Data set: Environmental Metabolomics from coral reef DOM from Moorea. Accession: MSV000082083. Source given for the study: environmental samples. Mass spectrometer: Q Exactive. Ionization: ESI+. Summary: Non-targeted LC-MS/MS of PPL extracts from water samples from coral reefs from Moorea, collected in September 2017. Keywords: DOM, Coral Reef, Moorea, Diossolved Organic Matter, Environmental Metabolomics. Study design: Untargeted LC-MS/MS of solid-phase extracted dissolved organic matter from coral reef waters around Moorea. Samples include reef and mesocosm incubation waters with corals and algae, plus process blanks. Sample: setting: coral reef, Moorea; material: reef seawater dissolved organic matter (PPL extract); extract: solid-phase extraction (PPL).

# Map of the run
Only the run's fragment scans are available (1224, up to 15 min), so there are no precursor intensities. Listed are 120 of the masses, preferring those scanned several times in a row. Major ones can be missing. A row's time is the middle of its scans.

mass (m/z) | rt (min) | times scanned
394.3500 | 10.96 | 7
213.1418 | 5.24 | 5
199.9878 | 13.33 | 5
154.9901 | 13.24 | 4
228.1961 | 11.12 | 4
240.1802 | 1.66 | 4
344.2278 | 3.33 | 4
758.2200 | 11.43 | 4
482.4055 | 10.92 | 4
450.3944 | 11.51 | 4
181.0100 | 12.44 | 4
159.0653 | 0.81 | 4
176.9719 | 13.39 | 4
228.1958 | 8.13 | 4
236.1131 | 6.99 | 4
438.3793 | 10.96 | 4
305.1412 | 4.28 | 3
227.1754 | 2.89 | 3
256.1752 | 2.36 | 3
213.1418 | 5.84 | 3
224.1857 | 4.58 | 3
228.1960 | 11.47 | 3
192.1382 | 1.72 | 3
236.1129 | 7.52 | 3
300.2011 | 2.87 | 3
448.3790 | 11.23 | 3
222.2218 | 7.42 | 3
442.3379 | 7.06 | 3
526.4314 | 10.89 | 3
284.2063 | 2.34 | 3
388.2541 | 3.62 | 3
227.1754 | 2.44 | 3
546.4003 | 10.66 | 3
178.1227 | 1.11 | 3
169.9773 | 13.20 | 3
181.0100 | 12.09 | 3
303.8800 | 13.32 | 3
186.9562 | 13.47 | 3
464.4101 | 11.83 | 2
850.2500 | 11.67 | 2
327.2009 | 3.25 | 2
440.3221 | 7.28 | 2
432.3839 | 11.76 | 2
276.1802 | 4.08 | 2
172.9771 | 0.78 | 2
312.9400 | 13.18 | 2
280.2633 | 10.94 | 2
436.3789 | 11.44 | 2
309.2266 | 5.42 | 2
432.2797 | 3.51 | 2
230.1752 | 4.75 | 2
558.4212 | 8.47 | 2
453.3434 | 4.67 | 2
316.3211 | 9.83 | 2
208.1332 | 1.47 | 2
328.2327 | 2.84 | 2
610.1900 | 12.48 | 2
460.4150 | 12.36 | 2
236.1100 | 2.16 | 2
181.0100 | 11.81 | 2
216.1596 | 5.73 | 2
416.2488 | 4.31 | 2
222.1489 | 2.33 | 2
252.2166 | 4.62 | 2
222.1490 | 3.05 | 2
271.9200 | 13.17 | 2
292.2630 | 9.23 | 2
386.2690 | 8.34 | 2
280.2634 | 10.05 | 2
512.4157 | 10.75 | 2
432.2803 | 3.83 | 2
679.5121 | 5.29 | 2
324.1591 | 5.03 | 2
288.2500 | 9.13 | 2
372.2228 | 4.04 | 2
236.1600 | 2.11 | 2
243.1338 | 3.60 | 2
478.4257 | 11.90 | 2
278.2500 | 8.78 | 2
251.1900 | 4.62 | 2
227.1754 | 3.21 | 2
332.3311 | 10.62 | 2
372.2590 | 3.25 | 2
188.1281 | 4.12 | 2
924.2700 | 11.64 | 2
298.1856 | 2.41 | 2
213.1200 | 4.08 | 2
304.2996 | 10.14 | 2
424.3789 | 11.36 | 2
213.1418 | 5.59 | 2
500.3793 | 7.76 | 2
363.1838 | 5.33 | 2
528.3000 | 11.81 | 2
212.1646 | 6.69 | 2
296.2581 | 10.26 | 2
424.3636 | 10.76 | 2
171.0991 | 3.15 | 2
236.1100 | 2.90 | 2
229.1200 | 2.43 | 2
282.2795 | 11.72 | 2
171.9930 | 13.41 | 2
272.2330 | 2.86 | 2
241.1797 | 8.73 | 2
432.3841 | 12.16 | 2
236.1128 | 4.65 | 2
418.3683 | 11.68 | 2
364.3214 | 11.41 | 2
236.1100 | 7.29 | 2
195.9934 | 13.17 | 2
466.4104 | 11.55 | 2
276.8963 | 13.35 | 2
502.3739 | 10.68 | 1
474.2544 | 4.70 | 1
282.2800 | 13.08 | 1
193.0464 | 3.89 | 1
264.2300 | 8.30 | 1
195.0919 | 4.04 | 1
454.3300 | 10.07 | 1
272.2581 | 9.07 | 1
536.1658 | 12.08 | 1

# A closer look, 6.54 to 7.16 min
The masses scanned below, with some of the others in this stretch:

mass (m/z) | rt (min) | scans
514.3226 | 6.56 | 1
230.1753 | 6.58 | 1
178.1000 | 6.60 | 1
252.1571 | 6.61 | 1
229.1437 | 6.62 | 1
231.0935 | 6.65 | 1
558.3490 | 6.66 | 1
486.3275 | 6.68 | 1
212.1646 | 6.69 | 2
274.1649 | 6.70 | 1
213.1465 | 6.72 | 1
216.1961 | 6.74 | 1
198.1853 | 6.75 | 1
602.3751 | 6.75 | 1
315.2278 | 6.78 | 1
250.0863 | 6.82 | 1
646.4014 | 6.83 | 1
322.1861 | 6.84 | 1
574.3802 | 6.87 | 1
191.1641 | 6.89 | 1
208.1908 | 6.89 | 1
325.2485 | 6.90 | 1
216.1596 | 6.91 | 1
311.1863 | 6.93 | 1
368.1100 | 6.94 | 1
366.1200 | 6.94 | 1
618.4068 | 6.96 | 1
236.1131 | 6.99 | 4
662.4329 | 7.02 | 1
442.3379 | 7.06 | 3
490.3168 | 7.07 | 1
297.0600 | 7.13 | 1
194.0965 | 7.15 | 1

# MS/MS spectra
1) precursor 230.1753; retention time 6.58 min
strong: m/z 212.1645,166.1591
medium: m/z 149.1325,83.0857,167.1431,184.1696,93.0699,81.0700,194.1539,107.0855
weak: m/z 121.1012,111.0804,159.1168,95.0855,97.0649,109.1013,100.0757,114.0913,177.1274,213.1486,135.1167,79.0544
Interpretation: Ion C12H24NO3+, likely [M+H]+ of C12H23NO3; structure open. (p = 0.98). Class: Fatty Acyls.
Structure candidates for C12H23NO3 [M+H]+, most likely first: 12-amino-12-oxododecanoic acid, NC(=O)CCCCCCCCCCC(=O)O (in silico): 21%; other: 79%
Annotated peaks: m/z 81.0700 C6H9+; m/z 83.0857 C6H11+; m/z 93.0699 C7H9+; m/z 107.0855 C8H11+; m/z 111.0804 C7H11O+; m/z 121.1012 C9H13+; m/z 149.1325 C11H17+; m/z 166.1591 C11H20N+ (loss of CH2O2 + H2O); m/z 167.1431 C11H19O+ (loss of CH5NO2); m/z 184.1696 C11H22NO+ (loss of CH2O2); m/z 194.1539 C12H20NO+ (loss of 2 H2O); m/z 212.1645 C12H22NO2+ (loss of H2O)

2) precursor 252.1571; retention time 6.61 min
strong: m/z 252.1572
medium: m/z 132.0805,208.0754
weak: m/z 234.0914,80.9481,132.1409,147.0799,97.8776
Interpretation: Elutes with scan 1, and the two masses fit one molecule, C12H23NO3, as [M+H]+ there and [M+Na]+ here. So this ion is probably C12H23NNaO3+.
Annotated peaks: m/z 132.0805 C9H10N+; m/z 147.0799 C10H11O+; m/z 252.1572 C12H23NNaO3+ precursor

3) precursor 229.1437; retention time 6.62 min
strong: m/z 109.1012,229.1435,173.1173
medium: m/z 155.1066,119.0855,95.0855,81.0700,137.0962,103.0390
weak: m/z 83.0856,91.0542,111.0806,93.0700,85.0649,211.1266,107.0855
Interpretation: Ion C12H21O4+, likely [M+H]+ of C12H20O4; structure open. (p = 0.92).
Annotated peaks: m/z 81.0700 C6H9+; m/z 83.0856 C6H11+; m/z 91.0542 C7H7+; m/z 95.0855 C7H11+; m/z 103.0390 C4H7O3+; m/z 109.1012 C8H13+; m/z 111.0806 C7H11O+; m/z 119.0855 C9H11+; m/z 137.0962 C9H13O+ (loss of C3H8O3); m/z 155.1066 C9H15O2+ (loss of C3H6O2); m/z 173.1173 C9H17O3+ (loss of C3H4O); m/z 229.1435 C12H21O4+ precursor

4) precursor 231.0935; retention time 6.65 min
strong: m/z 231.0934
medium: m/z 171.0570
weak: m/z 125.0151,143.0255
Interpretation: Ion formula probably C14H16OP+.

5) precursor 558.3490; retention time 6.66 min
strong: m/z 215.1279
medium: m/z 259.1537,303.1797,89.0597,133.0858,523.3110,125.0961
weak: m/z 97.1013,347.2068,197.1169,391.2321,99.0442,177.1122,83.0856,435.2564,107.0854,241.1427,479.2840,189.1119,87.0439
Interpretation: Ion C25H52NO12+, likely [M+NH4]+ of C25H48O12; structure open. (p = 1.00).
Structure candidates for C25H48O12 [M+NH4]+, most likely first: O=C(O)CCCCCCCC(=O)OCCOCCOCCOCCOCCOCCOCCOCCO (in silico): 13%; O=C(CCCCCCCC(=O)OCCOCCOCCOCCO)OCCOCCOCCOCCO (in silico): 9%; other: 78%
Annotated peaks: m/z 89.0597 C4H9O2+; m/z 97.1013 C7H13+; m/z 125.0961 C8H13O+; m/z 133.0858 C6H13O3+; m/z 215.1279 C11H19O4+; m/z 259.1537 C13H23O5+; m/z 303.1797 C15H27O6+; m/z 523.3110 C25H47O11+ (loss of H2O + NH3)

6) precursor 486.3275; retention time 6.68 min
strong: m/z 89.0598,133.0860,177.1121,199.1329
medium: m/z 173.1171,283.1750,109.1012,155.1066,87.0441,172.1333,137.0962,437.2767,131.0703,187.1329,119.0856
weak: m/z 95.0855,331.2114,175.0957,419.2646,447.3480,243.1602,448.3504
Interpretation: Ion formula probably C22H48NO10+. (p = 0.61).
Annotated peaks: m/z 87.0441 C4H7O2+; m/z 89.0598 C4H9O2+; m/z 109.1012 C8H13+; m/z 119.0856 C9H11+; m/z 131.0703 C6H11O3+; m/z 133.0860 C6H13O3+; m/z 137.0962 C9H13O+; m/z 155.1066 C9H15O2+; m/z 172.1333 C9H18NO2+; m/z 173.1171 C9H17O3+; m/z 177.1121 C8H17O4+; m/z 187.1329 C10H19O3+; m/z 199.1329 C11H19O3+; m/z 283.1750 C12H27O7+

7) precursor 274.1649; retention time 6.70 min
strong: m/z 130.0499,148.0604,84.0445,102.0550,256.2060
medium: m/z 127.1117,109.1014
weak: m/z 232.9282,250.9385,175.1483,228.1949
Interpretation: Putatively Glu-C8:0 (C13H23NO5, [M+H]+): CCCCCCCC(=O)NC(CCC(=O)O)C(=O)O.
Annotated peaks: m/z 84.0445 C4H6NO+; m/z 102.0550 C4H8NO2+; m/z 109.1014 C8H13+; m/z 127.1117 C8H15O+; m/z 130.0499 C5H8NO3+; m/z 148.0604 C5H10NO4+

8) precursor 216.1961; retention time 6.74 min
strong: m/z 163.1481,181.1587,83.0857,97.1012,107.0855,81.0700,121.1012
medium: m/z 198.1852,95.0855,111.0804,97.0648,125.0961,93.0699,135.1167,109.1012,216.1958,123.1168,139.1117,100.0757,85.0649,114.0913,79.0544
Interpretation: Ion formula C12H26NO2+; adduct and structure open. (p = 1.00).
Annotated peaks: m/z 79.0544 C6H7+; m/z 81.0700 C6H9+; m/z 83.0857 C6H11+; m/z 85.0649 C5H9O+; m/z 93.0699 C7H9+; m/z 95.0855 C7H11+; m/z 97.0648 C6H9O+; m/z 97.1012 C7H13+; m/z 100.0757 C5H10NO+; m/z 107.0855 C8H11+; m/z 109.1012 C8H13+; m/z 111.0804 C7H11O+; m/z 114.0913 C6H12NO+; m/z 121.1012 C9H13+; m/z 123.1168 C9H15+; m/z 135.1167 C10H15+; m/z 139.1117 C9H15O+; m/z 163.1481 C12H19+ (loss of 2 H2O + NH3); m/z 181.1587 C12H21O+ (loss of H2O + NH3); m/z 198.1852 C12H24NO+ (loss of H2O); m/z 216.1958 C12H26NO2+ precursor

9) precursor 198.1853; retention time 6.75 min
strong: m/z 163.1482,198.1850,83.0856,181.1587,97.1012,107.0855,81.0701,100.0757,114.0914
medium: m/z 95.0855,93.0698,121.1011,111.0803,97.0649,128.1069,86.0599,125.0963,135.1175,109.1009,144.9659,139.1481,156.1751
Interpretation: Ion formula C12H24NO+; adduct and structure open. (p = 1.00).
Annotated peaks: m/z 81.0701 C6H9+; m/z 83.0856 C6H11+; m/z 86.0599 C4H8NO+; m/z 93.0698 C7H9+; m/z 95.0855 C7H11+; m/z 97.0649 C6H9O+; m/z 97.1012 C7H13+; m/z 100.0757 C5H10NO+ (loss of C7H14); m/z 107.0855 C8H11+; m/z 109.1009 C8H13+ (loss of C4H11NO); m/z 111.0803 C7H11O+ (loss of C5H13N); m/z 114.0914 C6H12NO+ (loss of C6H12); m/z 121.1011 C9H13+; m/z 125.0963 C8H13O+ (loss of C4H11N); m/z 128.1069 C7H14NO+ (loss of C5H10); m/z 135.1175 C10H15+; m/z 139.1481 C10H19+ (loss of C2H5NO); m/z 156.1751 C10H22N+ (loss of C2H2O); m/z 163.1482 C12H19+ (loss of H2O + NH3); m/z 181.1587 C12H21O+ (loss of NH3); m/z 198.1850 C12H24NO+ precursor

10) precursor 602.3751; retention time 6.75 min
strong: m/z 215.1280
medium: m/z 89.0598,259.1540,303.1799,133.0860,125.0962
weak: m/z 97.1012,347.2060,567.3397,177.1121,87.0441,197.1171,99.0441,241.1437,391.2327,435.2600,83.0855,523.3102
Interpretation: Ion C27H56NO13+, likely [M+NH4]+ of C27H52O13; structure open. (p = 0.98).
Structure candidates for C27H52O13 [M+NH4]+, most likely first: O=C(O)CCCCCCCC(=O)OCCOCCOCCOCCOCCOCCOCCOCCOCCO (in silico): 15%; O=C(CCCCCCCC(=O)OCCOCCOCCOCCOCCO)OCCOCCOCCOCCO (in silico): 7%; other: 78%
Annotated peaks: m/z 89.0598 C4H9O2+; m/z 97.1012 C7H13+; m/z 125.0962 C8H13O+; m/z 133.0860 C6H13O3+; m/z 215.1280 C11H19O4+; m/z 259.1540 C13H23O5+; m/z 303.1799 C15H27O6+

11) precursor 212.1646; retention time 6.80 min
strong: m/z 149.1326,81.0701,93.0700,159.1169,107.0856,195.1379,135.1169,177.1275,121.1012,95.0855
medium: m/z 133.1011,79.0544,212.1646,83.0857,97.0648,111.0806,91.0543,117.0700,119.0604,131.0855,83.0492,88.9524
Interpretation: Ion formula C12H22NO2+; adduct and structure open. (p = 1.00).
Annotated peaks: m/z 79.0544 C6H7+; m/z 81.0701 C6H9+; m/z 83.0492 C5H7O+; m/z 83.0857 C6H11+; m/z 91.0543 C7H7+; m/z 93.0700 C7H9+; m/z 95.0855 C7H11+; m/z 97.0648 C6H9O+; m/z 107.0856 C8H11+; m/z 111.0806 C7H11O+; m/z 117.0700 C9H9+; m/z 121.1012 C9H13+ (loss of C3H9NO2); m/z 131.0855 C10H11+; m/z 133.1011 C10H13+; m/z 135.1169 C10H15+ (loss of C2H7NO2); m/z 149.1326 C11H17+ (loss of CH5NO2); m/z 159.1169 C12H15+ (loss of 2 H2O + NH3); m/z 177.1275 C12H17O+ (loss of H2O + NH3); m/z 195.1379 C12H19O2+ (loss of NH3); m/z 212.1646 C12H22NO2+ precursor

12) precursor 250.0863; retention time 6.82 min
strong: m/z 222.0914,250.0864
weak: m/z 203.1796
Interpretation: Ion formula C16H12NO2+; adduct and structure open. (p = 0.94).
Structure candidates for C16H11NO2 [M+H]+, most likely first: 2-[(E)-prop-1-enyl]acridine-1,4-dione, CC=CC1=CC(=O)c2nc3ccccc3cc2C1=O: 11%; 4-(Phenylamino)naphthalene-1,2-dione, O=C1C=C(Nc2ccccc2)c2ccccc2C1=O: 6%; other: 83%
Annotated peaks: m/z 222.0914 C15H12NO+ (loss of CO); m/z 250.0864 C16H12NO2+ precursor

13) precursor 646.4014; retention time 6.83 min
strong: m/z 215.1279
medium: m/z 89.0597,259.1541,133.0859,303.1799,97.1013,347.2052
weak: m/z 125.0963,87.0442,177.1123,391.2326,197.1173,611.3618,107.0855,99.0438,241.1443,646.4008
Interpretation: Ion C29H60NO14+, likely [M+NH4]+ of C29H56O14; structure open. (p = 0.99).
Structure candidates for C29H56O14 [M+NH4]+, most likely first: O=C(O)CCCCCCCC(=O)OCCOCCOCCOCCOCCOCCOCCOCCOCCOCCO (in silico): 16%; other: 84%
Annotated peaks: m/z 87.0442 C4H7O2+; m/z 89.0597 C4H9O2+; m/z 97.1013 C7H13+; m/z 125.0963 C8H13O+; m/z 133.0859 C6H13O3+; m/z 215.1279 C11H19O4+; m/z 259.1541 C13H23O5+; m/z 303.1799 C15H27O6+; m/z 347.2052 C17H31O7+; m/z 646.4008 C29H60NO14+ precursor

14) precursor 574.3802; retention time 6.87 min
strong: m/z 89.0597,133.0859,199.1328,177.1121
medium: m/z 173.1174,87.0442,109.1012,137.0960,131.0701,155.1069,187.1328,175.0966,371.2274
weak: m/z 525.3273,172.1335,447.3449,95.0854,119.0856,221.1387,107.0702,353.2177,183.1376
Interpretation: Ion C26H56NO12+, likely [M+NH4]+ of C26H52O12; structure open. (p = 0.98).
Annotated peaks: m/z 87.0442 C4H7O2+; m/z 89.0597 C4H9O2+; m/z 95.0854 C7H11+; m/z 109.1012 C8H13+; m/z 119.0856 C9H11+; m/z 131.0701 C6H11O3+; m/z 133.0859 C6H13O3+; m/z 137.0960 C9H13O+; m/z 155.1069 C9H15O2+; m/z 172.1335 C9H18NO2+; m/z 173.1174 C9H17O3+; m/z 175.0966 C8H15O4+; m/z 177.1121 C8H17O4+; m/z 187.1328 C10H19O3+; m/z 199.1328 C11H19O3+; m/z 221.1387 C10H21O5+; m/z 371.2274 C16H35O9+; m/z 525.3273 C25H49O11+

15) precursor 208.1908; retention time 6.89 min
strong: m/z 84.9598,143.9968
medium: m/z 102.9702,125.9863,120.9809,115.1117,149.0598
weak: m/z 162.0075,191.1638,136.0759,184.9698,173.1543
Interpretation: Ion formula probably C10H26NO3+. This scan alone may not settle the call. Some main peaks are unassigned, so the spectrum may be mixed.

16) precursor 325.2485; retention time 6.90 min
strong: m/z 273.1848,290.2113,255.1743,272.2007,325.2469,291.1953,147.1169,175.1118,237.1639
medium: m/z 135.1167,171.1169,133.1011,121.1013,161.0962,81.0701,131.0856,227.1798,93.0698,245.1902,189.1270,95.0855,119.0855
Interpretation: Ion C18H33N2O3+, likely [M+H]+ of C18H32N2O3; structure open. This scan alone may not settle the call. (p = 0.80).
Annotated peaks: m/z 81.0701 C6H9+; m/z 93.0698 C7H9+; m/z 95.0855 C7H11+; m/z 119.0855 C9H11+; m/z 121.1013 C9H13+; m/z 131.0856 C10H11+; m/z 133.1011 C10H13+; m/z 135.1167 C10H15+; m/z 147.1169 C11H15+; m/z 161.0962 C11H13O+; m/z 171.1169 C13H15+; m/z 175.1118 C12H15O+; m/z 227.1798 C17H23+; m/z 245.1902 C17H25O+; m/z 272.2007 C18H26NO+ (loss of 2 H2O + NH3); m/z 290.2113 C18H28NO2+ (loss of H2O + NH3); m/z 325.2469 C18H33N2O3+ precursor

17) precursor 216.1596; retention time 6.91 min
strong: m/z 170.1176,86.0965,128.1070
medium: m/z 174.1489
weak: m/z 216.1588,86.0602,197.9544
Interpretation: C11H21NO3, seen as [M+H]+; assigned to Ethyl 3-(N-butylacetamido)propionate, CCCCN(CCC(=O)OCC)C(C)=O. (p = 0.96). Class: Carboxylic acids and derivatives.
Structure candidates for C11H21NO3 [M+H]+, most likely first: Ethyl 3-(N-butylacetamido)propionate, CCCCN(CCC(=O)OCC)C(C)=O: 96%; other: 4%
Annotated peaks: m/z 86.0965 C5H12N+; m/z 128.1070 C7H14NO+ (loss of C4H8O2); m/z 170.1176 C9H16NO2+ (loss of C2H6O); m/z 174.1489 C9H20NO2+ (loss of C2H2O); m/z 216.1588 C11H22NO3+ precursor

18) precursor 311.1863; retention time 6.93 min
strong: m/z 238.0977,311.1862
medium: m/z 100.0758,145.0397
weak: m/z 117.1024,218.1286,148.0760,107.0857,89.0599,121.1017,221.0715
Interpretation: Ion C18H23N4O+, likely [M+H]+ of C18H22N4O; structure open. (p = 0.84).
Structure candidates for C18H22N4O [M+H]+, most likely first: CCN(CC)C(=O)NC(=Nc1ccccc1)Nc1ccccc1 (in silico): 15%; other: 85%
Annotated peaks: m/z 100.0758 C5H10NO+; m/z 145.0397 C8H5N2O+; m/z 238.0977 C14H12N3O+ (loss of C4H11N); m/z 311.1862 C18H23N4O+ precursor

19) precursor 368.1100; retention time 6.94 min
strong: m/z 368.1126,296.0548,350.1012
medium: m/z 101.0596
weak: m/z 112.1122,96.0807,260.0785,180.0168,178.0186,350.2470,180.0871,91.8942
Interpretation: Small ions: 112.1122 C7H14N+, 101.0596 C5H9O2+, 96.0807 C6H10N+.

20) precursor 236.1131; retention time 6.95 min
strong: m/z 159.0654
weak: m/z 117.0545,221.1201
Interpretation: [M+NH4]+ of C9H14O6; a weak lead is triacetin, CC(=O)OCC(COC(C)=O)OC(C)=O or something close to it. (p = 0.64).
Structure candidates for C9H14O6 [M+NH4]+, most likely first: triacetin, CC(=O)OCC(COC(C)=O)OC(C)=O: 49%; other: 51%
Annotated peaks: m/z 159.0654 C7H11O4+ (loss of C2H7NO2)

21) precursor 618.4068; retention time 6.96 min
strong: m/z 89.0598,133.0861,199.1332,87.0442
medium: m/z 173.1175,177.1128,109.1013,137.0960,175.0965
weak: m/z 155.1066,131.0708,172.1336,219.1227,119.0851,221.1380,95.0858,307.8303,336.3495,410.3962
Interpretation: Ion formula probably C28H60NO13+. (p = 0.51).
Annotated peaks: m/z 87.0442 C4H7O2+; m/z 89.0598 C4H9O2+; m/z 109.1013 C8H13+; m/z 131.0708 C6H11O3+; m/z 133.0861 C6H13O3+; m/z 137.0960 C9H13O+; m/z 155.1066 C9H15O2+; m/z 173.1175 C9H17O3+; m/z 175.0965 C8H15O4+; m/z 177.1128 C8H17O4+; m/z 199.1332 C11H19O3+

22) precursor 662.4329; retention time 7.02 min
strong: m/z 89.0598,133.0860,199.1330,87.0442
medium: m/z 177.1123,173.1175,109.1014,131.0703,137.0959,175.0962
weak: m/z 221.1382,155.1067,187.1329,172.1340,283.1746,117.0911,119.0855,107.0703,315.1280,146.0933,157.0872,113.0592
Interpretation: Ion C30H64NO14+, likely [M+NH4]+ of C30H60O14; structure open. (p = 0.83).
Annotated peaks: m/z 87.0442 C4H7O2+; m/z 89.0598 C4H9O2+; m/z 109.1014 C8H13+; m/z 131.0703 C6H11O3+; m/z 133.0860 C6H13O3+; m/z 137.0959 C9H13O+; m/z 173.1175 C9H17O3+; m/z 175.0962 C8H15O4+; m/z 177.1123 C8H17O4+; m/z 199.1330 C11H19O3+

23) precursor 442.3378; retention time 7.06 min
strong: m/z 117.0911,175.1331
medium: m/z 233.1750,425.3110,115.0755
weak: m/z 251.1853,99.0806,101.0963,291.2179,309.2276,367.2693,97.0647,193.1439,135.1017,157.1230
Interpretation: [M+NH4]+ of C21H44O8, probably PPG (7), CC(O)COC(C)COC(C)COC(C)COC(C)COC(C)COC(C)CO. (p = 0.76). Class: Organooxygen compounds.
Structure candidates for C21H44O8 [M+NH4]+, most likely first: PPG (7), CC(O)COC(C)COC(C)COC(C)COC(C)COC(C)COC(C)CO: 76%; CC(O)COCC(C)OCC(C)OCC(C)OCC(C)OCC(C)OCC(C)O: 4%; other: 20%
Annotated peaks: m/z 115.0755 C6H11O2+; m/z 117.0911 C6H13O2+; m/z 175.1331 C9H19O3+; m/z 233.1750 C12H25O4+; m/z 251.1853 C12H27O5+; m/z 425.3110 C21H45O8+ (loss of NH3)

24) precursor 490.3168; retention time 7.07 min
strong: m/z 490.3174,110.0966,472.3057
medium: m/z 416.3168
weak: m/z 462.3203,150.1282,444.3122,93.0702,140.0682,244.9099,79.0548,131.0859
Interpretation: Ion formula C28H44NO6+; adduct and structure open. (p = 1.00).
Structure candidates for C28H43NO6 [M+H]+, most likely first: Borrelidin, CC1CC(C)CC(C)C(O)C(C#N)=CC=CCC(C2CCCC2C(=O)O)OC(=O)CC(O)C(C)C1: 14%; other: 86%
Annotated peaks: m/z 110.0966 C7H12N+; m/z 416.3168 C26H42NO3+ (loss of C2H2O3); m/z 462.3203 C27H44NO5+ (loss of CO); m/z 472.3057 C28H42NO5+ (loss of H2O); m/z 490.3174 C28H44NO6+ precursor

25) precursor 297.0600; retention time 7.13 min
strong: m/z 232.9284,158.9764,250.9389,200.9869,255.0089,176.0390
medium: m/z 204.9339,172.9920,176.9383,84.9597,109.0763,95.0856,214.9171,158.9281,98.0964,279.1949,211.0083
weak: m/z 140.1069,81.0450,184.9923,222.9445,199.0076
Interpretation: Small ions: 95.0856 C7H11+.

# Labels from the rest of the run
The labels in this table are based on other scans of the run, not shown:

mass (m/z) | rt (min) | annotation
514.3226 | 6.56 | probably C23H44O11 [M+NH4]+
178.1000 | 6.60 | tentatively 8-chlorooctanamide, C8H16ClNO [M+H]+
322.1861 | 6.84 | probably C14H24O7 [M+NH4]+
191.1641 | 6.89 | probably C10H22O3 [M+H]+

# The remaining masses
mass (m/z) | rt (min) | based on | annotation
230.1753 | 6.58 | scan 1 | probably C12H23NO3 [M+H]+
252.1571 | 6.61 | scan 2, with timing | probably [M+Na]+ of the molecule that gives 230.1753 (C12H23NO3)
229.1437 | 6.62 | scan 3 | probably C12H20O4 [M+H]+
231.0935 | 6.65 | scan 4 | tentatively C14H16OP+
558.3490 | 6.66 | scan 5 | probably C25H48O12 [M+NH4]+
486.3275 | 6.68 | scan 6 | tentatively C22H48NO10+
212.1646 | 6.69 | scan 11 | C12H22NO2+
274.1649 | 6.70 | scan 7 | putatively Glu-C8:0, C13H23NO5 [M+H]+
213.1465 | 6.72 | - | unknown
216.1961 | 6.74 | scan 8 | C12H26NO2+
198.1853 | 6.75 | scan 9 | C12H24NO+
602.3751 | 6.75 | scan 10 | probably C27H52O13 [M+NH4]+
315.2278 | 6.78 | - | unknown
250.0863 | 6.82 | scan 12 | C16H12NO2+
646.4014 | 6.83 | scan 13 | probably C29H56O14 [M+NH4]+
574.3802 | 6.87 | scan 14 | probably C26H52O12 [M+NH4]+
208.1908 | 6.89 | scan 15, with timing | probably [M+NH4]+ of the molecule that gives 191.1641 (C10H22O3)
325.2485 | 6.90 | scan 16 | probably C18H32N2O3 [M+H]+
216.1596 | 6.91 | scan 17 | Ethyl 3-(N-butylacetamido)propionate, C11H21NO3 [M+H]+
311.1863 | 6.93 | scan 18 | probably C18H22N4O [M+H]+
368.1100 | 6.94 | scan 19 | unknown
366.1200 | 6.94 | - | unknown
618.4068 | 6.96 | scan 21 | tentatively C28H60NO13+
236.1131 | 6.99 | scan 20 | tentatively triacetin or an isomer, C9H14O6 [M+NH4]+
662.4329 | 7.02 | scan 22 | probably C30H60O14 [M+NH4]+
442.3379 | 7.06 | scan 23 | likely PPG (7), C21H44O8 [M+NH4]+, usually a lab contaminant
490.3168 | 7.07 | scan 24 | C28H44NO6+
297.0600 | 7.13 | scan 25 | unknown
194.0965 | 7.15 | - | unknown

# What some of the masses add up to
- At 6.58 min, 2 masses probably come from one molecule, C12H23NO3: 230.1753 [M+H]+ and 252.1571 [M+Na]+.
- At 6.89 min, 2 masses probably come from one molecule, C10H22O3: 191.1641 [M+H]+ and 208.1908 [M+NH4]+.